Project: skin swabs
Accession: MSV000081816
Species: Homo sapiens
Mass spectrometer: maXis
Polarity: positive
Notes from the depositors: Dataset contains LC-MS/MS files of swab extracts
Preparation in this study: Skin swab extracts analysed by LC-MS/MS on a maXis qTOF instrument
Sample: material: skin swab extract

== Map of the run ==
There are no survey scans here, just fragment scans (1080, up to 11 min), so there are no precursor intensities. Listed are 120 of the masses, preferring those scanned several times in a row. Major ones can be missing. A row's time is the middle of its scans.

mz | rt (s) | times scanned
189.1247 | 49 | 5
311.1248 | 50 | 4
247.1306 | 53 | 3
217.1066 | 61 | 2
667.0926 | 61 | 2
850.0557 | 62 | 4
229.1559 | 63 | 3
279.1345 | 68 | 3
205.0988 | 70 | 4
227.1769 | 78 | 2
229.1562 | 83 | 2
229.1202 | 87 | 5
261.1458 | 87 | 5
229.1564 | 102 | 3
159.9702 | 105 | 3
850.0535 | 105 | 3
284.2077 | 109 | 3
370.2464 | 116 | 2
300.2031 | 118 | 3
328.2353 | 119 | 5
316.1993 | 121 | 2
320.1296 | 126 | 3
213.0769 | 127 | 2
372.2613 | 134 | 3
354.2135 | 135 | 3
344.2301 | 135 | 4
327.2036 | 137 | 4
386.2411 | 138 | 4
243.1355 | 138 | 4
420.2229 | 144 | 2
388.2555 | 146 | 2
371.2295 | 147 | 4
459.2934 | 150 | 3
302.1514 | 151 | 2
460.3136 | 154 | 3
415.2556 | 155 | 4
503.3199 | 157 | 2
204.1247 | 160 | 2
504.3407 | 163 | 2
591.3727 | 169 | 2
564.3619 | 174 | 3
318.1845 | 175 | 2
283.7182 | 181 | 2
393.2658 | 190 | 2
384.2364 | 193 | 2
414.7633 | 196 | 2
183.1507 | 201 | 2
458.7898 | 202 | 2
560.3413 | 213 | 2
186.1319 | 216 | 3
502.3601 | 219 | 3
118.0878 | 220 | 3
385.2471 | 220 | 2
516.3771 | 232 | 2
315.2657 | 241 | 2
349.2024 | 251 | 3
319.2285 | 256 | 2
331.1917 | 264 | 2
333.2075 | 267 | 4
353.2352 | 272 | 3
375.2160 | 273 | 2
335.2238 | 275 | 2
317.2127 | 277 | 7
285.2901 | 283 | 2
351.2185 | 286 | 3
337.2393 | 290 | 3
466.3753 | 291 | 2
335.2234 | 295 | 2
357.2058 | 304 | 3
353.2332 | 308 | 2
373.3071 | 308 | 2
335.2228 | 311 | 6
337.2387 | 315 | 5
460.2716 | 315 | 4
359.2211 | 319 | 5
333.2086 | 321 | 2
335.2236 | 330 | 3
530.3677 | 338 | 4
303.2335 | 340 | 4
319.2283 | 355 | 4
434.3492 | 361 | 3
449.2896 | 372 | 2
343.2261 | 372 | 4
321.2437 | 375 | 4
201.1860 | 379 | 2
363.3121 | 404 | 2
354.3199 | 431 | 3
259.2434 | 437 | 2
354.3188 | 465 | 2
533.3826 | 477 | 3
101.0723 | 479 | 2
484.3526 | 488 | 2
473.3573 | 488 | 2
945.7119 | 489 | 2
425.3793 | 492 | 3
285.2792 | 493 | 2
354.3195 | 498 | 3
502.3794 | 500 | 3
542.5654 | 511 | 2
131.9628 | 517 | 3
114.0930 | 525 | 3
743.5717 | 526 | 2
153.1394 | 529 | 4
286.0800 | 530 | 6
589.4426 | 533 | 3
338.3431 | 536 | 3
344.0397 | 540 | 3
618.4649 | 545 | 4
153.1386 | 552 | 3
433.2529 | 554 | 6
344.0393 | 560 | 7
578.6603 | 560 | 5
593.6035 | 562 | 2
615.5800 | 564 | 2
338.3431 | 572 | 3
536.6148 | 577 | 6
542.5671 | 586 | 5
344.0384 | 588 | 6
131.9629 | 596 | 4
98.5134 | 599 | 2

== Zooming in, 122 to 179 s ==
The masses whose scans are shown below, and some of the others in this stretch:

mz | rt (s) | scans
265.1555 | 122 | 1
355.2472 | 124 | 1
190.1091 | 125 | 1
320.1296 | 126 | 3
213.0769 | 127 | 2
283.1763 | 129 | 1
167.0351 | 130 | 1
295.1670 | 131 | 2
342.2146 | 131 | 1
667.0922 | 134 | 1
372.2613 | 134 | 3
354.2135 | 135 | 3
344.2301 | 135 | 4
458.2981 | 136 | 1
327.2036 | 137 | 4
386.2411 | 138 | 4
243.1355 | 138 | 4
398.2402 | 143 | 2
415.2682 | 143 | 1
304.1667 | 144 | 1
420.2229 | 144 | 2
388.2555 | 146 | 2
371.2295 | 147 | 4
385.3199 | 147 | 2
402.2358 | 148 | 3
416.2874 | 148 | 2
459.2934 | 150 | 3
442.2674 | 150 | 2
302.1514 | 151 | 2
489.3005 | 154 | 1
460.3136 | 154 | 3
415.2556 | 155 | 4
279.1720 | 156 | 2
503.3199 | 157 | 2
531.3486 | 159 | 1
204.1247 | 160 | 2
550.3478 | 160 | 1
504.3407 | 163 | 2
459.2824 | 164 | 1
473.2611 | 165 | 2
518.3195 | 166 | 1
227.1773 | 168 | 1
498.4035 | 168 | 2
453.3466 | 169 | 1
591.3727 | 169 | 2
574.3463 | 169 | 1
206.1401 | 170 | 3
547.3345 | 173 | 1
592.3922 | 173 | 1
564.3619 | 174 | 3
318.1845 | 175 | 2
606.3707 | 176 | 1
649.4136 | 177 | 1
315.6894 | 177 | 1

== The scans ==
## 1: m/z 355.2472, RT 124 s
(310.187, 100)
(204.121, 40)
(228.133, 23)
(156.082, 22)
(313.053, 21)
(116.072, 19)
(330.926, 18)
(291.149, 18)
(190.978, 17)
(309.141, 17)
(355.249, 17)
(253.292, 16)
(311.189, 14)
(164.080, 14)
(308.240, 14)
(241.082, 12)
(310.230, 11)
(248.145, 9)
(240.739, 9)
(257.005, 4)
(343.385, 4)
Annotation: Losses from the precursor: C2H7N to 310.187. By mass alone: 116.072 C5H10NO2+. No formula scored well. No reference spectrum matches.

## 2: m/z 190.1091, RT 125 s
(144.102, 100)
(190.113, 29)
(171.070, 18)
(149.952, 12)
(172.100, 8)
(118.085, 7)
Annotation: Best ion formula, uncertain: C8H16NO4+. (p = 0.71).
Peak formulas, by exact mass: 118.085 = C5H12NO2+; 144.102 = C7H14NO2+

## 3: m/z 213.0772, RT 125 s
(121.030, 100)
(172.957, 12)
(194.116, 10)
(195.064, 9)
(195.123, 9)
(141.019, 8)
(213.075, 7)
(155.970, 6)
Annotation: Best ion formula, uncertain: C10H13O5+. This scan alone may not settle the call. (p = 0.64).
Peak formulas, by exact mass: 121.030 = C7H5O2+; 141.019 = C6H5O4+; 195.064 = C10H11O4+; 213.075 = C10H13O5+ precursor
Ranked candidates for C10H12O5 [M+H]+: 2,3-dihydroxypropyl 4-hydroxybenzoate, O=C(OCC(O)CO)c1ccc(O)cc1 15%; 2,3-dihydroxypropyl 2-hydroxybenzoate, O=C(OCC(O)CO)c1ccccc1O 7%; not listed 78%

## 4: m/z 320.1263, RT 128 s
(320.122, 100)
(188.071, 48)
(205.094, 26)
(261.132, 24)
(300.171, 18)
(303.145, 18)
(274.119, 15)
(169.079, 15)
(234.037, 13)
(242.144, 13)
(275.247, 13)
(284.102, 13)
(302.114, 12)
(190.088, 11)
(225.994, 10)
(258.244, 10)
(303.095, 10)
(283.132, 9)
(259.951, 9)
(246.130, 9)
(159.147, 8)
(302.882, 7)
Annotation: Losses from the precursor: H2O to 302.114, CH2O2 to 274.119. Candidate ion formulas, none certain: C13H23NO6P+, score 0.14; C12H22N3O5S+, score 0.13. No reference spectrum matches.

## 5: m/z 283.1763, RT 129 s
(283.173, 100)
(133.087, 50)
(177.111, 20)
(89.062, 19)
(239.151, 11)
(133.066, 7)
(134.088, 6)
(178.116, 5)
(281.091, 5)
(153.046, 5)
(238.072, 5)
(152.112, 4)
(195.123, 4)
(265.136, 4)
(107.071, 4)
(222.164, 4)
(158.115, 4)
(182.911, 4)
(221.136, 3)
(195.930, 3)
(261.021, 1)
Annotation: [M+H]+ of C12H26O7; best candidate, uncertain: Hexaethylene glycol, OCCOCCOCCOCCOCCOCCO. This scan alone may not settle the call. (p = 0.51).
Peak formulas, by exact mass: 107.071 = C4H11O3+; 133.066 = C9H9O+; 133.087 = C6H13O3+; 177.111 = C8H17O4+; 195.123 = C8H19O5+; 221.136 = C10H21O5+; 239.151 = C10H23O6+; 283.173 = C12H27O7+ precursor
Ranked candidates for C12H26O7 [M+H]+: Hexaethylene glycol, OCCOCCOCCOCCOCCOCCO 51%; not listed 49%

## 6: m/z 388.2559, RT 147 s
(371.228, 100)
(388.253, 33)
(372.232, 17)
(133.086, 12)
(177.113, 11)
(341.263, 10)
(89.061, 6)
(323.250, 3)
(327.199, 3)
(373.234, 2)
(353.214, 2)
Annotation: Likely Octaethylene glycol, OCCOCCOCCOCCOCCOCCOCCOCCO (C16H34O9, [M+NH4]+). (p = 0.88). Likely class: Organooxygen compounds.
Peak formulas, by exact mass: 89.061 = C4H9O2+; 133.086 = C6H13O3+; 177.113 = C8H17O4+; 371.228 = C16H35O9+; 388.253 = C16H38NO9+ precursor
Ranked candidates for C16H34O9 [M+NH4]+: Octaethylene glycol, OCCOCCOCCOCCOCCOCCOCCOCCO 88%; not listed 12%

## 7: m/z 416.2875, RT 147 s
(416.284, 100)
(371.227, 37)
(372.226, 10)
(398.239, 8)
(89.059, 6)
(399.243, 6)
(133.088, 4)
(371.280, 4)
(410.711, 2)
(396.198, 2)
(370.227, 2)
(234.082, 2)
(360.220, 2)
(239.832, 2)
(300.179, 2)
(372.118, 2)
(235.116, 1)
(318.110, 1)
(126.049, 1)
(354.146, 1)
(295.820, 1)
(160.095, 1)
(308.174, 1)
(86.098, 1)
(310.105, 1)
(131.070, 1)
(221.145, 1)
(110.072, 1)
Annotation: Losses from the precursor: C2H7N to 371.227. By mass alone: 89.059 C4H9O2+. Often a marker: 89.059 (polyethylene glycol unit); isomers are possible. No formula scored well. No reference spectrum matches.

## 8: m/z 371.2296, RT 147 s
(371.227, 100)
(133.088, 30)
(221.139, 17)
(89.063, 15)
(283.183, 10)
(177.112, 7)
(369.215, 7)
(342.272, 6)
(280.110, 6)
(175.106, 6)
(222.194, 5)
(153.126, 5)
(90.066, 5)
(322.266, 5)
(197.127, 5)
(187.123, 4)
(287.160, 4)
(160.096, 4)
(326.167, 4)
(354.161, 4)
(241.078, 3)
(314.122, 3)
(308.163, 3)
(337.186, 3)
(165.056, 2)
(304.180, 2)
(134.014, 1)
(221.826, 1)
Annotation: Appears at about the same time as scan 6, and the two masses fit one molecule, C16H34O9, as [M+NH4]+ there and [M+H]+ here. So this ion is probably C16H35O9+.

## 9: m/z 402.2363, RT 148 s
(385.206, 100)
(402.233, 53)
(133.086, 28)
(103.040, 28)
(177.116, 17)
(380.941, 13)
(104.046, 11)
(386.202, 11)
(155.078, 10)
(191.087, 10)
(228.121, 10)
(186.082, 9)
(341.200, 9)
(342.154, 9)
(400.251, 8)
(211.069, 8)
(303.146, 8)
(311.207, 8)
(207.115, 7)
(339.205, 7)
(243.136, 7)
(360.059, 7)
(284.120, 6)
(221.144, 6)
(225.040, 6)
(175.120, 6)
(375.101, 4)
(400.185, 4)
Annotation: Best ion formula, uncertain: C20H33N3NaO4+. (p = 0.69).
Peak formulas, by exact mass: 103.040 = C4H7O3+; 155.078 = C5H12N2NaO2+; 175.120 = C9H16N2Na+; 191.087 = C15H11+; 339.205 = C19H28N2NaO2+; 385.206 = C20H30N2NaO4+; 386.202 = C19H29N3NaO4+; 402.233 = C20H33N3NaO4+ precursor

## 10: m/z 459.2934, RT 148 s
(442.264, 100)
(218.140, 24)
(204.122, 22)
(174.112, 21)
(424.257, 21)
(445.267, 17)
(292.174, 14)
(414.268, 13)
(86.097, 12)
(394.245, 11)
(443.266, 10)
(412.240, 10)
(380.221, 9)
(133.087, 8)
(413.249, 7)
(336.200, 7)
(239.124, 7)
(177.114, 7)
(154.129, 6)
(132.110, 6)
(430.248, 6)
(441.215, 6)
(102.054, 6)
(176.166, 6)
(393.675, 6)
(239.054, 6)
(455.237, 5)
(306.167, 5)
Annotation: Losses from the precursor: NH3 to 442.264, H2O + NH3 to 424.257, CH3NO to 414.268. By mass alone: 102.054 C4H8NO2+, 86.097 C5H12N+. Candidate ion formulas, none certain: C25H39N4O4+, score 0.25; C23H40N4NaO4+, score 0.09. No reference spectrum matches.

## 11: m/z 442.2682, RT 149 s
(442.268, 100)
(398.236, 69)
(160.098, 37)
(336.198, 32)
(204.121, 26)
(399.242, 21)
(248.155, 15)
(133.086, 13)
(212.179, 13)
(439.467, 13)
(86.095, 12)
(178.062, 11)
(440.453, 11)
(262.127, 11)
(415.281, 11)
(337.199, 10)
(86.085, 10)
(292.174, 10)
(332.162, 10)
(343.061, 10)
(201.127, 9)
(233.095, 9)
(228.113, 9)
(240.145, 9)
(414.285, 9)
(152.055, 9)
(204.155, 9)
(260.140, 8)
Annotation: Best ion formula, uncertain: C19H40NO10+. This scan alone may not settle the call. (p = 0.72).
Peak formulas, by exact mass: 86.095 = C5H12N+; 133.086 = C6H13O3+; 152.055 = C4H10NO5+; 160.098 = C7H14NO3+; 201.127 = C14H17O+; 204.121 = C9H18NO4+; 233.095 = C17H13O+; 240.145 = C9H22NO6+; 292.174 = C13H26NO6+; 336.198 = C15H30NO7+; 398.236 = C17H36NO9+; 442.268 = C19H40NO10+ precursor
Ranked candidates for C19H39NO10 [M+H]+: O=CN(CCOCCOCCOCCO)CCOCCOCCOCCOCCO (in silico) 12%; not listed 88%

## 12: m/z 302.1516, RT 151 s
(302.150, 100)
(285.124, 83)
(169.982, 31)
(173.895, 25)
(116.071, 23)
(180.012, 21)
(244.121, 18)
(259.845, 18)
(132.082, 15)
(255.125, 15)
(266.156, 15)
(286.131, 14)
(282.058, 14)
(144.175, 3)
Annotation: Losses from the precursor: NH3 to 285.124. By mass alone: 116.071 C5H10NO2+. No formula scored well. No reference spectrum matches.

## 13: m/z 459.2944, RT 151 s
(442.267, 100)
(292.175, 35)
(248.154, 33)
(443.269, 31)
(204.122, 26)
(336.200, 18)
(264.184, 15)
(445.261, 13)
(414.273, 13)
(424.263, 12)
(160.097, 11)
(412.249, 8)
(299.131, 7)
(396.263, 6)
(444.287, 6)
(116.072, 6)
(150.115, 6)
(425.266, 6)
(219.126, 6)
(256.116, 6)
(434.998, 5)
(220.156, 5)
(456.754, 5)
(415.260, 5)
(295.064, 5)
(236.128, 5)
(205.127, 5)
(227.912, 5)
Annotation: Losses from the precursor: NH3 to 442.267, CH3NO to 414.273. By mass alone: 116.072 C5H10NO2+. Candidate ion formulas, none certain: C25H39N4O4+, score 0.32. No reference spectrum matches.

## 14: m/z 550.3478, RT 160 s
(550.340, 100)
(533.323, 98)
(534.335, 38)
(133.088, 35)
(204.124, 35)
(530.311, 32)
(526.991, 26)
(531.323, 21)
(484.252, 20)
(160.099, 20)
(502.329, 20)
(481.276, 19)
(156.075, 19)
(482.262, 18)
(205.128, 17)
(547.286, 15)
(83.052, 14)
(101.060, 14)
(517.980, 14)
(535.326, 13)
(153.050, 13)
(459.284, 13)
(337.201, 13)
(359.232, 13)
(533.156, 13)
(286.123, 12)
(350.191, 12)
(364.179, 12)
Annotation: Best ion formula, uncertain: C23H52NO13+. This scan alone may not settle the call.

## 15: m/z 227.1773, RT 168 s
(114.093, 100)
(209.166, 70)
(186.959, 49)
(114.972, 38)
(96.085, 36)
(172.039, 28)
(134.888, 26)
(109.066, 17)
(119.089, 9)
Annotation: Best ion formula, uncertain: C12H23N2O2+. This scan alone may not settle the call. Much of the strong signal is not assigned to this ion.

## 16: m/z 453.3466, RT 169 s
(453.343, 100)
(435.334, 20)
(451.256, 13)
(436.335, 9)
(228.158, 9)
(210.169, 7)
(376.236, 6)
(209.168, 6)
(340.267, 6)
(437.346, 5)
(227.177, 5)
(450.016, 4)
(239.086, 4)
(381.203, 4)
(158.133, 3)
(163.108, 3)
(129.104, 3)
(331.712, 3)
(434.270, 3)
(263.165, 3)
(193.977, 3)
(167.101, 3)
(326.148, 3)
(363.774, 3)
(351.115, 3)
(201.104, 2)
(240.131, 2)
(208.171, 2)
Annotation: Ion formula C24H45N4O4+; adduct and structure open. This scan alone may not settle the call.

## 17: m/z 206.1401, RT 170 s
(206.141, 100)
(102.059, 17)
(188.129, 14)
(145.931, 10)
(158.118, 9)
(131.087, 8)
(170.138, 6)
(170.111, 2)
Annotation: Best ion formula, uncertain: C9H20NO4+.

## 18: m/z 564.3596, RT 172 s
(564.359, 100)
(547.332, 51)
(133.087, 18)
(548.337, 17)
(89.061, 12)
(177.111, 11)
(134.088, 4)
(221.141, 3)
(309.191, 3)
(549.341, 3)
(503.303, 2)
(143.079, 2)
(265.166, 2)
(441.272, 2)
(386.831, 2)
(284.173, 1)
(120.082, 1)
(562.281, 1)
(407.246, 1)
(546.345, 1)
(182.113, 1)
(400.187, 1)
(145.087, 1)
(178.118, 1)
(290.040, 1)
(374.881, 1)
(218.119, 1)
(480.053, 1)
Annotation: Likely dodecaethylene glycol, OCCOCCOCCOCCOCCOCCOCCOCCOCCOCCOCCOCCO (C24H50O13, [M+NH4]+). (p = 0.81). Likely class: Organooxygen compounds.
Peak formulas, by exact mass: 89.061 = C4H9O2+; 133.087 = C6H13O3+; 177.111 = C8H17O4+; 309.191 = C14H29O7+; 503.303 = C22H47O12+; 547.332 = C24H51O13+; 564.359 = C24H54NO13+ precursor
Ranked candidates for C24H50O13 [M+NH4]+: dodecaethylene glycol, OCCOCCOCCOCCOCCOCCOCCOCCOCCOCCOCCOCCO 81%; not listed 19%

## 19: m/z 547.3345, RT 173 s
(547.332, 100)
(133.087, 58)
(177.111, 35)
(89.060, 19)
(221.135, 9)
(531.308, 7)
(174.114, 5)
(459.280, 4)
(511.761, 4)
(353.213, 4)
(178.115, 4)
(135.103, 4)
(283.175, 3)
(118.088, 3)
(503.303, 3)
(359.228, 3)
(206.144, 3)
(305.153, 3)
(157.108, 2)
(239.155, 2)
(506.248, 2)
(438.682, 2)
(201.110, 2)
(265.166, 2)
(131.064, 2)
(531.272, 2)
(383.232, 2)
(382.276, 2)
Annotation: Appears at about the same time as scan 18, and together they fit one molecule, C24H50O13, as [M+NH4]+ there and [M+H]+ here. Likely dodecaethylene glycol, OCCOCCOCCOCCOCCOCCOCCOCCOCCOCCOCCOCCO (C24H50O13, [M+H]+). (p = 0.83). Likely class: Organooxygen compounds.
Peak formulas, by exact mass: 89.060 = C4H9O2+; 133.087 = C6H13O3+; 135.103 = C6H15O3+; 177.111 = C8H17O4+; 221.135 = C17H17+; 283.175 = C12H27O7+; 353.213 = C16H33O8+; 459.280 = C20H43O11+; 503.303 = C22H47O12+; 547.332 = C24H51O13+ precursor
Ranked candidates for C24H50O13 [M+H]+: dodecaethylene glycol, OCCOCCOCCOCCOCCOCCOCCOCCOCCOCCOCCOCCO 83%; not listed 17%

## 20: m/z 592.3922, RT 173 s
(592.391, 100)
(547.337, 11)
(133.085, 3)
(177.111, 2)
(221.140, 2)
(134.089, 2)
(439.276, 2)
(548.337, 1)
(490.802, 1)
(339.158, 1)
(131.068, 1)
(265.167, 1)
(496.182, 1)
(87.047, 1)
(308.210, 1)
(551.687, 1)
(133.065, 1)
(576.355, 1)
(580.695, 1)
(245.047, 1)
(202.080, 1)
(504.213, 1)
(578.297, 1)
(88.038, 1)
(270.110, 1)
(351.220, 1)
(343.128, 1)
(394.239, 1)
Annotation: Ion C26H58NO13+, likely [M+NH4]+ of C26H54O13; structure open. This scan alone may not settle the call. (p = 0.77).
Peak formulas, by exact mass: 133.065 = C9H9O+; 133.085 = C6H13O3+; 177.111 = C8H17O4+; 221.140 = C10H21O5+; 270.110 = C16H16NO3+; 547.337 = C24H51O13+; 576.355 = C25H54NO13+; 592.391 = C26H58NO13+ precursor
Ranked candidates for C26H54O13 [M+NH4]+: CCOCCOCCOCCOCCOCCOCCOCCOCCOCCOCCOCCOCCO 32%; OCCOCCOCCOCCOCCOCCCCOCCOCCOCCOCCOCCOCCO 16%; not listed 52%

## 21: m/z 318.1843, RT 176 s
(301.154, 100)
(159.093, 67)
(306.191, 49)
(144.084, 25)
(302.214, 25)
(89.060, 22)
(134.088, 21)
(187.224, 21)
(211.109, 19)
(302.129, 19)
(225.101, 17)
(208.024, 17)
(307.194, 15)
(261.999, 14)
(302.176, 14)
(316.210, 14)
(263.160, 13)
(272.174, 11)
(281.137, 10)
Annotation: Best ion formula, uncertain: C17H24N3O3+. This scan alone may not settle the call. (p = 0.72).
Peak formulas, by exact mass: 159.093 = C10H11N2+; 225.101 = C14H13N2O+; 272.174 = C16H22N3O+; 301.154 = C17H21N2O3+
Ranked candidates for C17H23N3O3 [M+H]+: tryptophylisoleucine, CCC(C)C(NC(=O)C(N)Cc1c[nH]c2ccccc12)C(=O)O 10%; CC(C)CC(NC(=O)C(N)Cc1c[nH]c2ccccc12)C(=O)O 6%; not listed 84%

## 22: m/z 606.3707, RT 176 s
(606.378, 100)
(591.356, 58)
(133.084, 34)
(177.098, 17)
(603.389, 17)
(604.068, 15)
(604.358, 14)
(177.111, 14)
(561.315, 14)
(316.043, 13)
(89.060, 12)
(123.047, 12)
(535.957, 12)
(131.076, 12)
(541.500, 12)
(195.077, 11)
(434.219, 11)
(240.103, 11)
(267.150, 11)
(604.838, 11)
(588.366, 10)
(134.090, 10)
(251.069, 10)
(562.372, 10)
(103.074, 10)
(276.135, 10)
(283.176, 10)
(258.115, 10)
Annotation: Losses from the precursor: C2H7N to 561.315. By mass alone: 89.060 C4H9O2+. Often a marker: 89.060 (polyethylene glycol unit); isomers are possible. No formula scored well. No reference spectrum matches.

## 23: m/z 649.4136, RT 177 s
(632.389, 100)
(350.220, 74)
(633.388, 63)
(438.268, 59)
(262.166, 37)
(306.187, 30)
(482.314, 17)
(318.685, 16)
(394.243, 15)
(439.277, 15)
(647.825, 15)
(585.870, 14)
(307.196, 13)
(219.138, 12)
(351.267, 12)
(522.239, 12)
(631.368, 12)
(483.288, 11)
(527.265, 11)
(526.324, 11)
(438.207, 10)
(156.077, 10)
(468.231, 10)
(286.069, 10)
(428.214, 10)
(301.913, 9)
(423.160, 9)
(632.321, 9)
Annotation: Best ion formula, uncertain: C28H61N2O14+. Another ion of the same compound would help confirm this. (p = 0.73).
Peak formulas, by exact mass: 219.138 = C14H19O2+; 262.166 = C12H24NO5+; 286.069 = C15H12NO5+; 306.187 = C21H24NO+; 632.389 = C28H58NO14+

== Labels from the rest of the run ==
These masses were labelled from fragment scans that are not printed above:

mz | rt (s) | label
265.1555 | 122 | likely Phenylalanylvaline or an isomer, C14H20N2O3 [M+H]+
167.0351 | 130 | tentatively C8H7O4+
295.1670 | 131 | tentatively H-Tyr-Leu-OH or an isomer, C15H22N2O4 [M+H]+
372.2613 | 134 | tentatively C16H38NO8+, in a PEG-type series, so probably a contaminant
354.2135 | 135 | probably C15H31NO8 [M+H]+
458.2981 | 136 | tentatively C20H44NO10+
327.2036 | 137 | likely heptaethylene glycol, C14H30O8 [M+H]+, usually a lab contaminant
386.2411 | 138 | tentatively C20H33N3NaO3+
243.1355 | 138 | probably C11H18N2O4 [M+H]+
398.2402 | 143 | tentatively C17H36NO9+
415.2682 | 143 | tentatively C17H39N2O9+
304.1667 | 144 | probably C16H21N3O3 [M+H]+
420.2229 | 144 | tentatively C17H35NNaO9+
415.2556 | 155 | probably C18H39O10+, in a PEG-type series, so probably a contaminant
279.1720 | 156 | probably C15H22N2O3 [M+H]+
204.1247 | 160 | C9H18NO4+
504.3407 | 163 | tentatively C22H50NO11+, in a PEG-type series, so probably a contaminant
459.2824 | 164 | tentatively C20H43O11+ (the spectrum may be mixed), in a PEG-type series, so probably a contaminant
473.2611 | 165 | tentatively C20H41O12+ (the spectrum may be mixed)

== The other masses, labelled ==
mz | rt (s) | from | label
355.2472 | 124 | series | likely an ethoxylated polymer, in a series with steps of C2H4O
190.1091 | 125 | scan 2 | tentatively C8H16NO4+
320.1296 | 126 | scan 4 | unassigned
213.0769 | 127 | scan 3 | tentatively C10H13O5+
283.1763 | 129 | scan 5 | tentatively Hexaethylene glycol, C12H26O7 [M+H]+, usually a lab contaminant
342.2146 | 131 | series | likely an ethoxylated polymer, in a series with steps of C2H4O
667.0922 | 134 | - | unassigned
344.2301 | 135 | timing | probably [M+NH4]+ of the molecule that gives 327.2036 (likely heptaethylene glycol), usually a lab contaminant
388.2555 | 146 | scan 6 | likely Octaethylene glycol, C16H34O9 [M+NH4]+, usually a lab contaminant
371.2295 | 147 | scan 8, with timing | probably [M+H]+ of the molecule that gives 388.2555 (likely Octaethylene glycol), usually a lab contaminant
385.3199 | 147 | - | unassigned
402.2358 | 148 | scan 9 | tentatively C20H33N3NaO4+
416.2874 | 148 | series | likely an ethoxylated polymer, in a series with steps of C2H4O
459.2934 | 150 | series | likely an ethoxylated polymer, in a series with steps of C2H4O
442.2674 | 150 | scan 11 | tentatively C19H40NO10+
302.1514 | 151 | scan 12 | unassigned
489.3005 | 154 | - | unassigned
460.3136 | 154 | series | likely an ethoxylated polymer, in a series with steps of C2H4O
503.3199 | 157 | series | likely an ethoxylated polymer, in a series with steps of C2H4O
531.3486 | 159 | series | likely an ethoxylated polymer, in a series with steps of C2H4O
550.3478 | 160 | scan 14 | tentatively C23H52NO13+
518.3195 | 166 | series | likely an ethoxylated polymer, in a series with steps of C2H4O
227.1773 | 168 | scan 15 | tentatively C12H23N2O2+ (the spectrum may be mixed)
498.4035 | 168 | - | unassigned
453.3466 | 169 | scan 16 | probably C24H45N4O4+
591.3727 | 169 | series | likely an ethoxylated polymer, in a series with steps of C2H4O
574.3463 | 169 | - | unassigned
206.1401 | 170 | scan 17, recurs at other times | tentatively C9H20NO4+ (perhaps background, or a peak's tail)
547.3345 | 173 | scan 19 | likely dodecaethylene glycol, C24H50O13 [M+H]+, usually a lab contaminant
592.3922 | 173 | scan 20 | probably C26H54O13 [M+NH4]+, in a PEG-type series, so probably a contaminant
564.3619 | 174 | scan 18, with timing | probably [M+NH4]+ of the molecule that gives 547.3345 (likely dodecaethylene glycol), usually a lab contaminant
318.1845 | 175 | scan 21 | tentatively C17H24N3O3+
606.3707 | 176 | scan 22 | unassigned
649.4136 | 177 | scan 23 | tentatively C28H61N2O14+
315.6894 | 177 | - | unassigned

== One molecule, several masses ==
- At 137 s, 2 masses probably come from one molecule, likely heptaethylene glycol (C14H30O8), usually a lab contaminant: 327.2036 [M+H]+ and 344.2301 [M+NH4]+.
- At 146 s, 2 masses probably come from one molecule, likely Octaethylene glycol (C16H34O9), usually a lab contaminant: 388.2555 [M+NH4]+ and 371.2295 [M+H]+.
- At 173 s, 2 masses probably come from one molecule, likely dodecaethylene glycol (C24H50O13), usually a lab contaminant: 547.3345 [M+H]+ and 564.3619 [M+NH4]+.